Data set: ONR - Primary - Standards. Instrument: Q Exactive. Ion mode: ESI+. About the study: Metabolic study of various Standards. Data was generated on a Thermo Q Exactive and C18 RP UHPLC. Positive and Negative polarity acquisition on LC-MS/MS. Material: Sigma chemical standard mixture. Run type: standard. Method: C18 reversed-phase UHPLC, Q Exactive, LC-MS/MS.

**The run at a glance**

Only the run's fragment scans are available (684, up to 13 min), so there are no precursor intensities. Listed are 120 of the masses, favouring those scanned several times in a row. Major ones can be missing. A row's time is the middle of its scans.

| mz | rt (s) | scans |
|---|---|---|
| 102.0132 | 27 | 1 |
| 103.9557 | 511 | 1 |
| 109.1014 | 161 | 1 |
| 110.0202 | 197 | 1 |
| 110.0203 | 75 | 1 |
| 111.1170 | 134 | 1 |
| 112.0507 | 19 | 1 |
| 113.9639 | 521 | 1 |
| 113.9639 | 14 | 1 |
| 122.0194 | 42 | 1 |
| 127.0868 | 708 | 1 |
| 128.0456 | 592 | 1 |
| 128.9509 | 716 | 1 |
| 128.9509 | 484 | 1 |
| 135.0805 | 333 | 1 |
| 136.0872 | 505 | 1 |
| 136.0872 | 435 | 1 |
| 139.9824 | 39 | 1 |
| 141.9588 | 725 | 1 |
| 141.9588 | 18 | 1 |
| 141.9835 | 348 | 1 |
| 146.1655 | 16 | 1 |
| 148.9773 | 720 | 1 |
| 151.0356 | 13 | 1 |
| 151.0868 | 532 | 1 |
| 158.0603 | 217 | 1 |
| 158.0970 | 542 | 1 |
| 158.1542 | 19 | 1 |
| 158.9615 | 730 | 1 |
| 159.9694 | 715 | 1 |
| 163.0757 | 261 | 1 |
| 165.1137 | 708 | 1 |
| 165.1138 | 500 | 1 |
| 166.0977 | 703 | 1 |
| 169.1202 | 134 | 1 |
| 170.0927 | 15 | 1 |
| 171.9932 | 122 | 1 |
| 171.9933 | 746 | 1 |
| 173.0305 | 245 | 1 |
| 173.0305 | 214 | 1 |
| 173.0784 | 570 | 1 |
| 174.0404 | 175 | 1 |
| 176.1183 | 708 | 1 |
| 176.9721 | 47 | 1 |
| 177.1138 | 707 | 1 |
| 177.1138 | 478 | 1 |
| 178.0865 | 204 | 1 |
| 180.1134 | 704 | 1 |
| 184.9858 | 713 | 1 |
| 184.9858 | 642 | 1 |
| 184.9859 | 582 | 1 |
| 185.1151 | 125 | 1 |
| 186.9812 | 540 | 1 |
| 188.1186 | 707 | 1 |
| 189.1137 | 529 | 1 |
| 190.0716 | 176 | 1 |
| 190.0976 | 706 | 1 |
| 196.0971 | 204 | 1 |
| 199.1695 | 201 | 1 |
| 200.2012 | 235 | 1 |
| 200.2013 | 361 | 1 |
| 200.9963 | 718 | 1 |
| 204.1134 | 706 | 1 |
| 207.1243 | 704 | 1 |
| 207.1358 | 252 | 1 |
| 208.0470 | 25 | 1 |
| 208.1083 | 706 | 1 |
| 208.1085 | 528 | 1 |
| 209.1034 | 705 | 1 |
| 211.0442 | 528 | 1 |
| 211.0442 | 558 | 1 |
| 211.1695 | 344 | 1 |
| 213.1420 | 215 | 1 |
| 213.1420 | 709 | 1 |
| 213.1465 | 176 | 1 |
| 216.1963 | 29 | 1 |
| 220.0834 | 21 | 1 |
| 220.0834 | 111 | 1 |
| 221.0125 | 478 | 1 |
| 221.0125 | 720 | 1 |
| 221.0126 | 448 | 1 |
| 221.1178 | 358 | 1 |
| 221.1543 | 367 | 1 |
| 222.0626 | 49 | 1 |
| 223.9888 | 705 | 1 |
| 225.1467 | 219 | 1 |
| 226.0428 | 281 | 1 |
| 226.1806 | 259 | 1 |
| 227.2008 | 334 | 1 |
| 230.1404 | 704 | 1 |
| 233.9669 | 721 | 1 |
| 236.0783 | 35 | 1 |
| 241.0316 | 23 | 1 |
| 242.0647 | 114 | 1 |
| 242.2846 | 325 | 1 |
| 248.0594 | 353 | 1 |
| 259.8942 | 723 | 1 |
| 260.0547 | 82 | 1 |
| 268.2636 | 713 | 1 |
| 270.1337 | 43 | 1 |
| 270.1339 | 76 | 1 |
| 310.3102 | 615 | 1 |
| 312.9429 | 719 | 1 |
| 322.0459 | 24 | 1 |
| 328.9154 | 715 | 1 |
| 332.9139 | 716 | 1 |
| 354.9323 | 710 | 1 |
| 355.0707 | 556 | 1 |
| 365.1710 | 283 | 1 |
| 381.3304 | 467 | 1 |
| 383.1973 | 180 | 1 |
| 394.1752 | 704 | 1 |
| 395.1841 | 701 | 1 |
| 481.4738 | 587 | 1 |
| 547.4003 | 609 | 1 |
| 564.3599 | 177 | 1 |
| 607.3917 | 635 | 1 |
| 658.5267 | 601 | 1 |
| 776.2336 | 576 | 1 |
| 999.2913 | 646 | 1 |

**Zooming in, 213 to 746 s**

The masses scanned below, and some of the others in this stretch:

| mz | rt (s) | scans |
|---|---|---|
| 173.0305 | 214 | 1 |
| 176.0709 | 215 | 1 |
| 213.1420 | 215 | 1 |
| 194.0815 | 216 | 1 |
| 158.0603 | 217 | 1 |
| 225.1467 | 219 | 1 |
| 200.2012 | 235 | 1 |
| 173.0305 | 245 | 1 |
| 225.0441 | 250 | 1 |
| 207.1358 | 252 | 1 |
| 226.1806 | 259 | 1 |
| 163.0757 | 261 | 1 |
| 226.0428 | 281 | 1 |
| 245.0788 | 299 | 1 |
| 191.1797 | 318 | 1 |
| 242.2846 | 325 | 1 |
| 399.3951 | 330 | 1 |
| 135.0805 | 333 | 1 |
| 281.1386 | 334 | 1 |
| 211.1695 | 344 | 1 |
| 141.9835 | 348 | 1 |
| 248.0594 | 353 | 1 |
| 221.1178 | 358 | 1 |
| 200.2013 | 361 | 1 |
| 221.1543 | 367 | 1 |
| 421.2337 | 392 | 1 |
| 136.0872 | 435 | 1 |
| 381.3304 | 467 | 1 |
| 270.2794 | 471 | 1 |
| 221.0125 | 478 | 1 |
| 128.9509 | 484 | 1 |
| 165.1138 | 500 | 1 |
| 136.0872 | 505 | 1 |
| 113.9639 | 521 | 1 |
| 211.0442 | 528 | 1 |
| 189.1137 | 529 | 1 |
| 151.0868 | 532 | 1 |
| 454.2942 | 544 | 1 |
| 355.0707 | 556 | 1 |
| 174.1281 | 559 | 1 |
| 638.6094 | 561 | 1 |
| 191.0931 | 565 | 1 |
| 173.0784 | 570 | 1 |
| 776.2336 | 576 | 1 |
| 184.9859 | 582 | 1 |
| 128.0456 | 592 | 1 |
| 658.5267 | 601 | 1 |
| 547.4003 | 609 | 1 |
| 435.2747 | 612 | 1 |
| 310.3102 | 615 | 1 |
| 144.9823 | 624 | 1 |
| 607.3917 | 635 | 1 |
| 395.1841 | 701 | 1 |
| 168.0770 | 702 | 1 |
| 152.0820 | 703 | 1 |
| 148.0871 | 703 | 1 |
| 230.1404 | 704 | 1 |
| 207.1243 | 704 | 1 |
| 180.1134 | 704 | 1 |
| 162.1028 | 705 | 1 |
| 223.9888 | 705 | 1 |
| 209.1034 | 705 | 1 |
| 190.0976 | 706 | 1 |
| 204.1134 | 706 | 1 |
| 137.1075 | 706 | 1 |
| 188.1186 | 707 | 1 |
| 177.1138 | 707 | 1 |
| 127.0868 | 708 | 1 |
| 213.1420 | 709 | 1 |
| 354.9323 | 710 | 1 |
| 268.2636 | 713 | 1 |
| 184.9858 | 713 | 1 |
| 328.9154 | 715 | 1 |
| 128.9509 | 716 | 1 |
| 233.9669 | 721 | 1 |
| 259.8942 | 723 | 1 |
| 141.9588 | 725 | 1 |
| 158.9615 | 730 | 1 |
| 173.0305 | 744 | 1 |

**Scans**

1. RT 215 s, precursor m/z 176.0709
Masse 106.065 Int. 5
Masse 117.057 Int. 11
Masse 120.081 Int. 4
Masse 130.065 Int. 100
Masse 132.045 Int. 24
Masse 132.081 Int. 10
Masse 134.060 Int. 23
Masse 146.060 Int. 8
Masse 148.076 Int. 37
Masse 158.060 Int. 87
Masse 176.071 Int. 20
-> The ion is C10H10NO2+.
Annotated peaks:
- 106.065: C7H8N+
- 117.057: C8H7N+•
- 120.081: C8H10N+
- 130.065: C9H8N+
- 132.045: C8H6NO+
- 132.081: C9H10N+
- 134.060: C8H8NO+
- 146.060: C9H8NO+
- 148.076: C9H10NO+
- 158.060: C10H8NO+
- 176.071: C10H10NO2+ (precursor)

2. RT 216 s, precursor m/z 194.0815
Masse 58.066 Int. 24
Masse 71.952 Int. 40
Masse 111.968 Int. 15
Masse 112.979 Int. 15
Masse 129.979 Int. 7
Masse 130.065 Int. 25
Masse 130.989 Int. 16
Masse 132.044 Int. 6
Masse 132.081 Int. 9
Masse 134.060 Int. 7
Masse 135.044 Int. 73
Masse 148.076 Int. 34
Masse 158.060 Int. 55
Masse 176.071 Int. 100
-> Ion C10H12NO3+, likely [M+H]+ of C10H11NO3; structure open.
Annotated peaks:
- 58.066: C3H8N+
- 130.065: C9H8N+
- 132.044: C8H6NO+
- 132.081: C9H10N+
- 134.060: C8H8NO+
- 135.044: C8H7O2+
- 148.076: C9H10NO+
- 158.060: C10H8NO+
- 176.071: C10H10NO2+

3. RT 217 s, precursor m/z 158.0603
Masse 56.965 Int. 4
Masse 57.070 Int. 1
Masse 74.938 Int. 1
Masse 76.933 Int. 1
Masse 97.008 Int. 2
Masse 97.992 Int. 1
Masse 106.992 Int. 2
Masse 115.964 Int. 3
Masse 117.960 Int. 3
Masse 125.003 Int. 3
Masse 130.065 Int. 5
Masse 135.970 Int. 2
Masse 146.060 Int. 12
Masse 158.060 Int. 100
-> The ion is C10H8NO+.

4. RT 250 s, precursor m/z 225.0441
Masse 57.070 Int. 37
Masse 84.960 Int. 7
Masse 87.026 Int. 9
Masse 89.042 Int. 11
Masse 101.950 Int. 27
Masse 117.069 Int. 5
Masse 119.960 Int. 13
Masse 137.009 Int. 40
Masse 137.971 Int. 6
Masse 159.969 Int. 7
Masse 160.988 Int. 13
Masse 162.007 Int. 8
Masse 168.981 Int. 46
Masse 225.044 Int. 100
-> Likely inorganic or metal-containing ion.

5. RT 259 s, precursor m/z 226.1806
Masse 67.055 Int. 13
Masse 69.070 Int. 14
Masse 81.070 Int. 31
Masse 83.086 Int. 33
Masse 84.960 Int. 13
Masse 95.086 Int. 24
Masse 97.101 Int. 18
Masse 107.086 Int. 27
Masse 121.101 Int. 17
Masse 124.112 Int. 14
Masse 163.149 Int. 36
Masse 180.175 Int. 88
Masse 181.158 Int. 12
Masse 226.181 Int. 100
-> The ion is C13H24NO2+.
Ranked candidates:
- 13-amino-13-oxotridecanoic acid, NC(=O)CCCCCCCCCCCC(=O)O as [M+H-H2O]+ (in silico), p=0.09
- azacyclotetradecane-2,14-dione, O=C1CCCCCCCCCCCC(=O)N1 as [M+H]+, p=0.03
- 12-(methylamino)-12-oxododecanoic acid, CNC(=O)CCCCCCCCCCC(=O)O as [M+H-H2O]+, p=0.03
- not listed, p=0.85
Annotated peaks:
- 67.055: C5H7+
- 69.070: C5H9+
- 81.070: C6H9+
- 83.086: C6H11+
- 95.086: C7H11+
- 97.101: C7H13+
- 107.086: C8H11+
- 121.101: C9H13+
- 124.112: C8H14N+
- 163.149: C12H19+
- 180.175: C12H22N+
- 181.158: C12H21O+
- 226.181: C13H24NO2+ (precursor)

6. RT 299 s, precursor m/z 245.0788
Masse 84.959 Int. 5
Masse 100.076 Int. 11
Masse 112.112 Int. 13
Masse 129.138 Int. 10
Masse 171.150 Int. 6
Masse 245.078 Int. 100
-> Best ion formula, uncertain: C12H14NaO4+. Another ion of the same compound would help confirm this.

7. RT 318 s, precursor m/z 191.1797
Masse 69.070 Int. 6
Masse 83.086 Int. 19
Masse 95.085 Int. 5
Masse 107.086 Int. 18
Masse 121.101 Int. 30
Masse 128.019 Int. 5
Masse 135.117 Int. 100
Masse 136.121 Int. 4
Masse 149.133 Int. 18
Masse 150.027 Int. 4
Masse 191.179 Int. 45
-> The ion is C14H23+.
Annotated peaks:
- 69.070: C5H9+
- 83.086: C6H11+
- 95.085: C7H11+
- 107.086: C8H11+
- 121.101: C9H13+
- 135.117: C10H15+
- 149.133: C11H17+
- 191.179: C14H23+ (precursor)

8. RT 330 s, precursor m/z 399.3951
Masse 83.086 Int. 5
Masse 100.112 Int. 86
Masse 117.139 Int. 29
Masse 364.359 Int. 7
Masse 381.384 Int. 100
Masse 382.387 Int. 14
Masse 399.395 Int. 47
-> Ion C24H51N2O2+, likely [M+H]+ of C24H50N2O2; structure open.
Annotated peaks:
- 83.086: C6H11+
- 100.112: C6H14N+
- 117.139: C6H17N2+
- 364.359: C24H46NO+
- 381.384: C24H49N2O+
- 399.395: C24H51N2O2+ (precursor)

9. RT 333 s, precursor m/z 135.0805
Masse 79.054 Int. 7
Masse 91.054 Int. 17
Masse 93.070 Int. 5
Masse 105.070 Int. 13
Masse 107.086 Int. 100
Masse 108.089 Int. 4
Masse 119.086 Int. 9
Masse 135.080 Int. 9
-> The ion is C9H11O+. Likely class: Benzene and substituted derivatives.
Annotated peaks:
- 79.054: C6H7+
- 91.054: C7H7+
- 93.070: C7H9+
- 105.070: C8H9+
- 107.086: C8H11+
- 135.080: C9H11O+ (precursor)

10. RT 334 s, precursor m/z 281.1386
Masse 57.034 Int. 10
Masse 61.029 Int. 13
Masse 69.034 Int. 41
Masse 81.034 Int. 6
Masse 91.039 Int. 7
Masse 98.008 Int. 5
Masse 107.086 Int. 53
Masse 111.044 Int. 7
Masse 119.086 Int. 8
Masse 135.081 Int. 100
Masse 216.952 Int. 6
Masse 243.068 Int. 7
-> The ion is C15H21O5+.
Ranked candidates for C15H22O6 [M+H-H2O]+:
- Cc1ccc(C2OC(CO)C(O)C(C(O)CO)O2)cc1C, p=0.27
- Cc1ccc(C2OCC(O)C(C(O)C(O)CO)O2)cc1C, p=0.09
- Cc1ccc(C2OCC(O)C(C(O)C(O)CO)O2)c(C)c1, p=0.07
- not listed, p=0.57
Annotated peaks:
- 57.034: C3H5O+
- 61.029: C2H5O2+
- 69.034: C4H5O+
- 81.034: C5H5O+
- 91.039: C3H7O3+
- 107.086: C8H11+
- 111.044: C6H7O2+
- 119.086: C9H11+
- 135.081: C9H11O+

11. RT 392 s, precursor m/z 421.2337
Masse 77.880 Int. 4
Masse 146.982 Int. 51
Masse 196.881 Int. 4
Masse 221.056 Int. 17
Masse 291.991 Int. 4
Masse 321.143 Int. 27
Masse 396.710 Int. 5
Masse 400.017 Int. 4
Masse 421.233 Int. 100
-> Ion C18H39NaO7P+, likely [M+Na]+ of C18H39O7P; structure open. Likely class: Organic phosphoric acids and derivatives.
Ranked candidates for C18H39O7P [M+Na]+:
- Tri(butoxyethyl)phosphate, CCCCOCCOP(=O)(OCCOCCCC)OCCOCCCC, p=0.17
- not listed, p=0.83
Annotated peaks:
- 146.982: C2H5NaO4P+
- 221.056: C6H15NaO5P+
- 421.233: C18H39NaO7P+ (precursor)

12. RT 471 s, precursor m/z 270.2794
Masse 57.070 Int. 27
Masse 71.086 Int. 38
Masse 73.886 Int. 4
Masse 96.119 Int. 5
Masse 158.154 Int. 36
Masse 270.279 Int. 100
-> Ion C17H36NO+, likely [M+H]+ of C17H35NO; structure open.
Ranked candidates for C17H35NO [M+H]+:
- N,N-bis(2-ethylhexyl)formamide, CCCCC(CC)CN(C=O)CC(CC)CCCC, p=0.28
- N,N-dioctylformamide, CCCCCCCCN(C=O)CCCCCCCC, p=0.06
- N-octylnonanamide, CCCCCCCCNC(=O)CCCCCCCC, p=0.04
- not listed, p=0.62
Annotated peaks:
- 57.070: C4H9+
- 71.086: C5H11+
- 158.154: C9H20NO+
- 270.279: C17H36NO+ (precursor)

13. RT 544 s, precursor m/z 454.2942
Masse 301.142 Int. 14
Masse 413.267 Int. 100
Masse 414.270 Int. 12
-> Formula candidates: C21H45NO7P+, score 0.60. Assuming C21H45NO7P+: assigned product ions: 413.267 C19H42O7P+, 301.142 C11H26O7P+.

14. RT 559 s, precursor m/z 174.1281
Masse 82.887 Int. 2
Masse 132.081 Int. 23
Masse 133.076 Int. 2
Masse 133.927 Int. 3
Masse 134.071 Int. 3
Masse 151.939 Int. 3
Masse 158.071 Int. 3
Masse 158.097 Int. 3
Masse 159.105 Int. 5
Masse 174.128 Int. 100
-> Ion C12H16N+, likely [M+H]+ of C12H15N; structure open.
Ranked candidates for C12H15N [M+H]+:
- 2,2,4-Trimethyl-1,2-dihydroquinoline, CC1=CC(C)(C)Nc2ccccc21, p=0.38
- not listed, p=0.62
Annotated peaks:
- 132.081: C9H10N+
- 158.097: C11H12N+
- 159.105: C11H13N+•
- 174.128: C12H16N+ (precursor)

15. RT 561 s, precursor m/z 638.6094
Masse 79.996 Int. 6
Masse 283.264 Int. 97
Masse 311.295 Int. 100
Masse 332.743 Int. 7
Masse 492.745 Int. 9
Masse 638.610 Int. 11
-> The ion is C40H80NO4+.
Annotated peaks:
- 283.264: C18H35O2+
- 311.295: C20H39O2+
- 638.610: C40H80NO4+ (precursor)

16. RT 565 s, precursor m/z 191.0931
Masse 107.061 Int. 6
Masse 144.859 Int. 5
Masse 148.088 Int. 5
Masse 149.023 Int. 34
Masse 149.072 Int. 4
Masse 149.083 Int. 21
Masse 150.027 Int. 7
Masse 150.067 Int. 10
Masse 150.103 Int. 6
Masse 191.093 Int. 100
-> Ion C9H11N4O+, likely [M+H]+ of C9H10N4O; structure open.

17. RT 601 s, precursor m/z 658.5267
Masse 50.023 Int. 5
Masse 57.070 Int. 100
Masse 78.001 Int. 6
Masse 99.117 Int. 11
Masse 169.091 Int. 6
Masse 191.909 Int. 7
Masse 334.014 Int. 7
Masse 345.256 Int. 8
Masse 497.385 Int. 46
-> Ion C37H72NO8+, likely [M+NH4]+ of C37H68O8; structure open. Likely class: Carboxylic acids and derivatives.
Ranked candidates for C37H68O8 [M+NH4]+:
- CCCCC(CC)C(=O)OCC(COC(=O)C(CC)CCCC)(COC(=O)C(CC)CCCC)COC(=O)C(CC)CCCC, p=0.48
- CCCC(CCC)C(=O)OCC(COC(=O)C(CCC)CCC)(COC(=O)C(CCC)CCC)COC(=O)C(CCC)CCC, p=0.11
- CC(C)CC(C)(C)C(=O)OCC(COC(=O)C(C)(C)CC(C)C)(COC(=O)C(C)(C)CC(C)C)COC(=O)C(C)(C)CC(C)C, p=0.03
- CC(C)C(C(=O)OCC(COC(=O)C(C(C)C)C(C)C)(COC(=O)C(C(C)C)C(C)C)COC(=O)C(C(C)C)C(C)C)C(C)C, p=0.03
- not listed, p=0.35
Annotated peaks:
- 57.070: C4H9+
- 99.117: C7H15+
- 497.385: C29H53O6+

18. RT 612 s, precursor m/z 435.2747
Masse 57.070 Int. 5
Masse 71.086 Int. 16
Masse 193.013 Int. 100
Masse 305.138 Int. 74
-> Ion C25H39O6+, likely [M+H]+ of C25H38O6; structure open. Likely class: Benzene and substituted derivatives.
Ranked candidates for C25H38O6 [M+H]+:
- 2,5-bis(2-ethylhexoxycarbonyl)benzoic acid, CCCCC(CC)COC(=O)c1ccc(C(=O)OCC(CC)CCCC)c(C(=O)O)c1, p=0.10
- 2,4-Di-(2-ethylhexyl) trimellitate, CCCCC(CC)COC(=O)c1ccc(C(=O)O)c(C(=O)OCC(CC)CCCC)c1, p=0.06
- 3,4-bis(2-ethylhexoxycarbonyl)benzoic acid, CCCCC(CC)COC(=O)c1ccc(C(=O)O)cc1C(=O)OCC(CC)CCCC, p=0.06
- 2,5-bis(octoxycarbonyl)benzoic acid, CCCCCCCCOC(=O)c1ccc(C(=O)OCCCCCCCC)c(C(=O)O)c1, p=0.04
- not listed, p=0.74
Annotated peaks:
- 57.070: C4H9+
- 71.086: C5H11+
- 193.013: C9H5O5+
- 305.138: C17H21O5+

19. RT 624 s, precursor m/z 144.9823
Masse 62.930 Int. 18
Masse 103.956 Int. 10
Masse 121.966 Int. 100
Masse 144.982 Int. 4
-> Likely inorganic or metal-containing ion.

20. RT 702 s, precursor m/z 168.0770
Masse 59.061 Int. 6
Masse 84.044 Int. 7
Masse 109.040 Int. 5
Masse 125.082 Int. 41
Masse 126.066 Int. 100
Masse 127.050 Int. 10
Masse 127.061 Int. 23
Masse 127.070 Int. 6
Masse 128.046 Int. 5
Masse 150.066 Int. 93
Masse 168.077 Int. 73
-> Ion C7H10N3O2+, likely [M+H]+ of C7H9N3O2; structure open.
Annotated peaks:
- 59.061: C2H7N2+
- 84.044: C4H6NO+
- 109.040: C5H5N2O+
- 126.066: C5H8N3O+
- 127.050: C5H7N2O2+
- 128.046: C4H6N3O2+
- 150.066: C7H8N3O+
- 168.077: C7H10N3O2+ (precursor)

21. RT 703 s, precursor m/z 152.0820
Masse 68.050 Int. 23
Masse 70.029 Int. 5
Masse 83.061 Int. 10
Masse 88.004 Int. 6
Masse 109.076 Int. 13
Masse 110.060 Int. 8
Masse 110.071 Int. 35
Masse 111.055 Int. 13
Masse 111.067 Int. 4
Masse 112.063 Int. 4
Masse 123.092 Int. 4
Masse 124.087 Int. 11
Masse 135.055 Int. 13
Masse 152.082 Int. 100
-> The ion is C7H10N3O+.
Annotated peaks:
- 68.050: C4H6N+
- 70.029: C3H4NO+
- 83.061: C4H7N2+
- 109.076: C6H9N2+
- 110.060: C6H8NO+
- 110.071: C5H8N3+
- 111.055: C5H7N2O+
- 124.087: C6H10N3+
- 135.055: C7H7N2O+
- 152.082: C7H10N3O+ (precursor)

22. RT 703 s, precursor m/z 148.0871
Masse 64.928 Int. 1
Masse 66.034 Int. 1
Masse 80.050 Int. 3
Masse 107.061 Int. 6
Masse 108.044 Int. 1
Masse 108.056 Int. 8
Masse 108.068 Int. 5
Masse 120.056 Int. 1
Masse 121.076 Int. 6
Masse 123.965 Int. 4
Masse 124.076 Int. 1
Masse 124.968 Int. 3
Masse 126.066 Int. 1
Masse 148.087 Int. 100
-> The ion is C8H10N3+. Possibly formed in the source.
Annotated peaks:
- 66.034: C4H4N+
- 80.050: C5H6N+
- 107.061: C6H7N2+
- 108.056: C5H6N3+
- 108.068: C6H8N2+•
- 120.056: C6H6N3+
- 121.076: C7H9N2+
- 148.087: C8H10N3+ (precursor)

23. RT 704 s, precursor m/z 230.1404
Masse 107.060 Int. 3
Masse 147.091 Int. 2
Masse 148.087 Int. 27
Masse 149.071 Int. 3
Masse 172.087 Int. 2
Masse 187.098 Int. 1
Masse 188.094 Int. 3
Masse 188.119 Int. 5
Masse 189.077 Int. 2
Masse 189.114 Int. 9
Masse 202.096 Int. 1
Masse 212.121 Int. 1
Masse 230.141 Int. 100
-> The ion is C12H16N5+.
Annotated peaks:
- 107.060: C6H7N2+
- 147.091: C9H11N2+
- 148.087: C8H10N3+
- 172.087: C10H10N3+
- 187.098: C10H11N4+
- 188.094: C9H10N5+
- 188.119: C11H14N3+
- 189.114: C10H13N4+
- 230.141: C12H16N5+ (precursor)

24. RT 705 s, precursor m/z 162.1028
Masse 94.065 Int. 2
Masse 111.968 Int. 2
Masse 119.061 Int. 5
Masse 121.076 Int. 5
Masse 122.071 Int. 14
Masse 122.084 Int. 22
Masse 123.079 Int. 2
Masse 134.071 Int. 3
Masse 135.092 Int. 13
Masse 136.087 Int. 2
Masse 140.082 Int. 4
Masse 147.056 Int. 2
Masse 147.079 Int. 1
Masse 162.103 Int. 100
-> The ion is C9H12N3+.
Annotated peaks:
- 94.065: C6H8N+
- 119.061: C7H7N2+
- 121.076: C7H9N2+
- 122.071: C6H8N3+
- 122.084: C7H10N2+•
- 134.071: C7H8N3+
- 135.092: C8H11N2+
- 136.087: C7H10N3+
- 162.103: C9H12N3+ (precursor)

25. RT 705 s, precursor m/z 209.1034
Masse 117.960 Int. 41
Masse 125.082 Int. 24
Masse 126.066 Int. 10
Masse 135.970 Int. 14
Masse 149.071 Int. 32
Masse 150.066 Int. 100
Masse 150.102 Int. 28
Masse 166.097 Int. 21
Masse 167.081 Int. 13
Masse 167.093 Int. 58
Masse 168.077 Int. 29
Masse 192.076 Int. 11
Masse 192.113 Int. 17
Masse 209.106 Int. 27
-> The ion is C9H13N4O2+.
Ranked candidates for C9H12N4O2 [M+H]+:
- N-(2-acetamido-6-methylpyrimidin-4-yl)acetamide, CC(=O)Nc1cc(C)nc(NC(C)=O)n1, p=0.10
- not listed, p=0.90
Annotated peaks:
- 125.082: C5H9N4+
- 126.066: C5H8N3O+
- 149.071: C8H9N2O+
- 150.066: C7H8N3O+
- 150.102: C8H12N3+
- 166.097: C8H12N3O+
- 167.081: C8H11N2O2+
- 167.093: C7H11N4O+
- 168.077: C7H10N3O2+
- 192.076: C9H10N3O2+
- 209.106: C9H13N4O2+ (precursor)

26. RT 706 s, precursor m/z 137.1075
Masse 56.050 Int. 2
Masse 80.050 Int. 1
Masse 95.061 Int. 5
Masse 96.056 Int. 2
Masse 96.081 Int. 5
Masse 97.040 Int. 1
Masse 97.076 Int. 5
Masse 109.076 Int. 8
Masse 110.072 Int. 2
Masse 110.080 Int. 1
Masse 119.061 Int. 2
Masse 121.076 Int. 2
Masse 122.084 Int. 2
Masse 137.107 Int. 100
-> The ion is C8H13N2+.
Annotated peaks:
- 56.050: C3H6N+
- 80.050: C5H6N+
- 95.061: C5H7N2+
- 96.081: C6H10N+
- 97.076: C5H9N2+
- 109.076: C6H9N2+
- 121.076: C7H9N2+
- 122.084: C7H10N2+•
- 137.107: C8H13N2+ (precursor)

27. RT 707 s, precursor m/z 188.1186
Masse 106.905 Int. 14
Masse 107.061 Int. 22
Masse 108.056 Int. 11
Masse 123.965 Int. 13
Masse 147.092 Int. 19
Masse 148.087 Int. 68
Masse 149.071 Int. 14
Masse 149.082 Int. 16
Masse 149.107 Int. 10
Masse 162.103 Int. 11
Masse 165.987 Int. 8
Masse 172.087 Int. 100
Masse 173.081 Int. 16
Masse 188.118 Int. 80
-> Best ion formula, uncertain: C11H14N3+.
Annotated peaks:
- 107.061: C6H7N2+
- 108.056: C5H6N3+
- 147.092: C9H11N2+
- 148.087: C8H10N3+
- 149.107: C9H13N2+
- 162.103: C9H12N3+
- 172.087: C10H10N3+
- 188.118: C11H14N3+ (precursor)

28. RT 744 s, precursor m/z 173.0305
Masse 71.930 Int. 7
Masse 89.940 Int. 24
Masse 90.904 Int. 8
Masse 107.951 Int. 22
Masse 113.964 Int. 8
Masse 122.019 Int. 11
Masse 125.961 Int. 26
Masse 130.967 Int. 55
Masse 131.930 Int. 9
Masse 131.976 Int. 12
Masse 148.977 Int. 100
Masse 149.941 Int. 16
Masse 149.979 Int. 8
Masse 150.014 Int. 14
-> Likely inorganic or metal-containing ion.

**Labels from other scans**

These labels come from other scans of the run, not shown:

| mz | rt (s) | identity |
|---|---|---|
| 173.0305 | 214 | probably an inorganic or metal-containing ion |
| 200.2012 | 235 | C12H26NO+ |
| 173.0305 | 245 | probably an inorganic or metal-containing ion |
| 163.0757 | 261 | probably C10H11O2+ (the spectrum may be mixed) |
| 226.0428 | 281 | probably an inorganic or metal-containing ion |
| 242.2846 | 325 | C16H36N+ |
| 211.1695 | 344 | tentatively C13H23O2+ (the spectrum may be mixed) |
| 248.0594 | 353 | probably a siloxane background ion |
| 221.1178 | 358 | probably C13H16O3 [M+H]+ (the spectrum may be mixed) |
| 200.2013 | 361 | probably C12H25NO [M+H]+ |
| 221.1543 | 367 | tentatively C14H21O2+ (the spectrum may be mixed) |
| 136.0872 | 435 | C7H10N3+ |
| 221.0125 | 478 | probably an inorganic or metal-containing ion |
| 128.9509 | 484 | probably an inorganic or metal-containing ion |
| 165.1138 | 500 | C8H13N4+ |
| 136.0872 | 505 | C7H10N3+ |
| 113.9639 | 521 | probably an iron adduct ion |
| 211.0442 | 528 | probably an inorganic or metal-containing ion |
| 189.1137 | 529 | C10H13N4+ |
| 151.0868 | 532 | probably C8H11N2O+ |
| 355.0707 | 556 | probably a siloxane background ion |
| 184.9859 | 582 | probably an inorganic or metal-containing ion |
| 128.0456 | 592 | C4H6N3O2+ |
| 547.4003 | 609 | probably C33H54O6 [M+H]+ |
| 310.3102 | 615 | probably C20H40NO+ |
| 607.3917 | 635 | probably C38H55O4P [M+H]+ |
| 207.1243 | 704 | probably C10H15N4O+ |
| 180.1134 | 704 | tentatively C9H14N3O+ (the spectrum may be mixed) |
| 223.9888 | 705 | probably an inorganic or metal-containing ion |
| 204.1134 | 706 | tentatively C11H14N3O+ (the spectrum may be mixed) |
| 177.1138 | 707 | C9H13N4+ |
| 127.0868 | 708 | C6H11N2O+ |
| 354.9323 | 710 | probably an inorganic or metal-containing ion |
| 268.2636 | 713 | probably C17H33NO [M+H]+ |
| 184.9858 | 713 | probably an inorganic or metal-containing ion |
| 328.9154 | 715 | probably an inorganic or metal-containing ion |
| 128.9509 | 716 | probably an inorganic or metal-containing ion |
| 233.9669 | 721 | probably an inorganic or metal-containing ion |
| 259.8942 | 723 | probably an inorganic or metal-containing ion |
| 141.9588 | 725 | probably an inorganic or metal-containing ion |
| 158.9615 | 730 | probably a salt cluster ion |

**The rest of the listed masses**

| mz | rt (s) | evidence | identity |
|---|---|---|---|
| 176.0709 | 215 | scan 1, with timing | probably [M+H-H2O]+ of the molecule that gives 194.0815 (C10H11NO3) |
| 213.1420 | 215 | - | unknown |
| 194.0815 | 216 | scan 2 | probably C10H11NO3 [M+H]+ |
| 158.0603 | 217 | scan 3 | probably C10H8NO+ |
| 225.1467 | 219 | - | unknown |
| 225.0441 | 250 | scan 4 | probably an inorganic or metal-containing ion |
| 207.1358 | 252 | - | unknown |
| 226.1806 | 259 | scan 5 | C13H24NO2+ |
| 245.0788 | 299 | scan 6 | tentatively C12H14NaO4+ |
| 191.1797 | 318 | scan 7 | C14H23+ |
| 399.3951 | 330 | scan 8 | probably C24H50N2O2 [M+H]+ |
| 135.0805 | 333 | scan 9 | C9H11O+ |
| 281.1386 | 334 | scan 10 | C15H21O5+ |
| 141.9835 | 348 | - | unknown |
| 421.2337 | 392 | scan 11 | probably C18H39O7P [M+Na]+ |
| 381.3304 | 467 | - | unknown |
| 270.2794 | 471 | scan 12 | probably C17H35NO [M+H]+ |
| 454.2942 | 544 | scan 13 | unknown |
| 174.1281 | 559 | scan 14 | probably C12H15N [M+H]+ |
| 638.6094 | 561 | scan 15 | C40H80NO4+ |
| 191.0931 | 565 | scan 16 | probably C9H10N4O [M+H]+ |
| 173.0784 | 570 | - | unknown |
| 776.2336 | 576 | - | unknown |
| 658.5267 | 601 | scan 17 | probably C37H68O8 [M+NH4]+ |
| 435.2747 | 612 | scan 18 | probably C25H38O6 [M+H]+ |
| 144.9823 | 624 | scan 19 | probably an inorganic or metal-containing ion |
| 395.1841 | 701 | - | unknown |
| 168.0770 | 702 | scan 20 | probably C7H9N3O2 [M+H]+ |
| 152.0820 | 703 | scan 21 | C7H10N3O+ |
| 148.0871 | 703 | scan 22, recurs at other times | C8H10N3+ (perhaps background, or a peak's tail) |
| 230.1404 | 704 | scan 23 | C12H16N5+ |
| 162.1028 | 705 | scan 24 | C9H12N3+ |
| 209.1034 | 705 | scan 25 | C9H13N4O2+ |
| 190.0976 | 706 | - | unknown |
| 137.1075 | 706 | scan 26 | C8H13N2+ |
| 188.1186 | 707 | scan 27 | tentatively C11H14N3+ |
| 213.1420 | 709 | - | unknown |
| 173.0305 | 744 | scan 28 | probably an inorganic or metal-containing ion |

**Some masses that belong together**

- At 216 s, 2 masses probably come from one molecule, C10H11NO3: 194.0815 [M+H]+ and 176.0709 [M+H-H2O]+.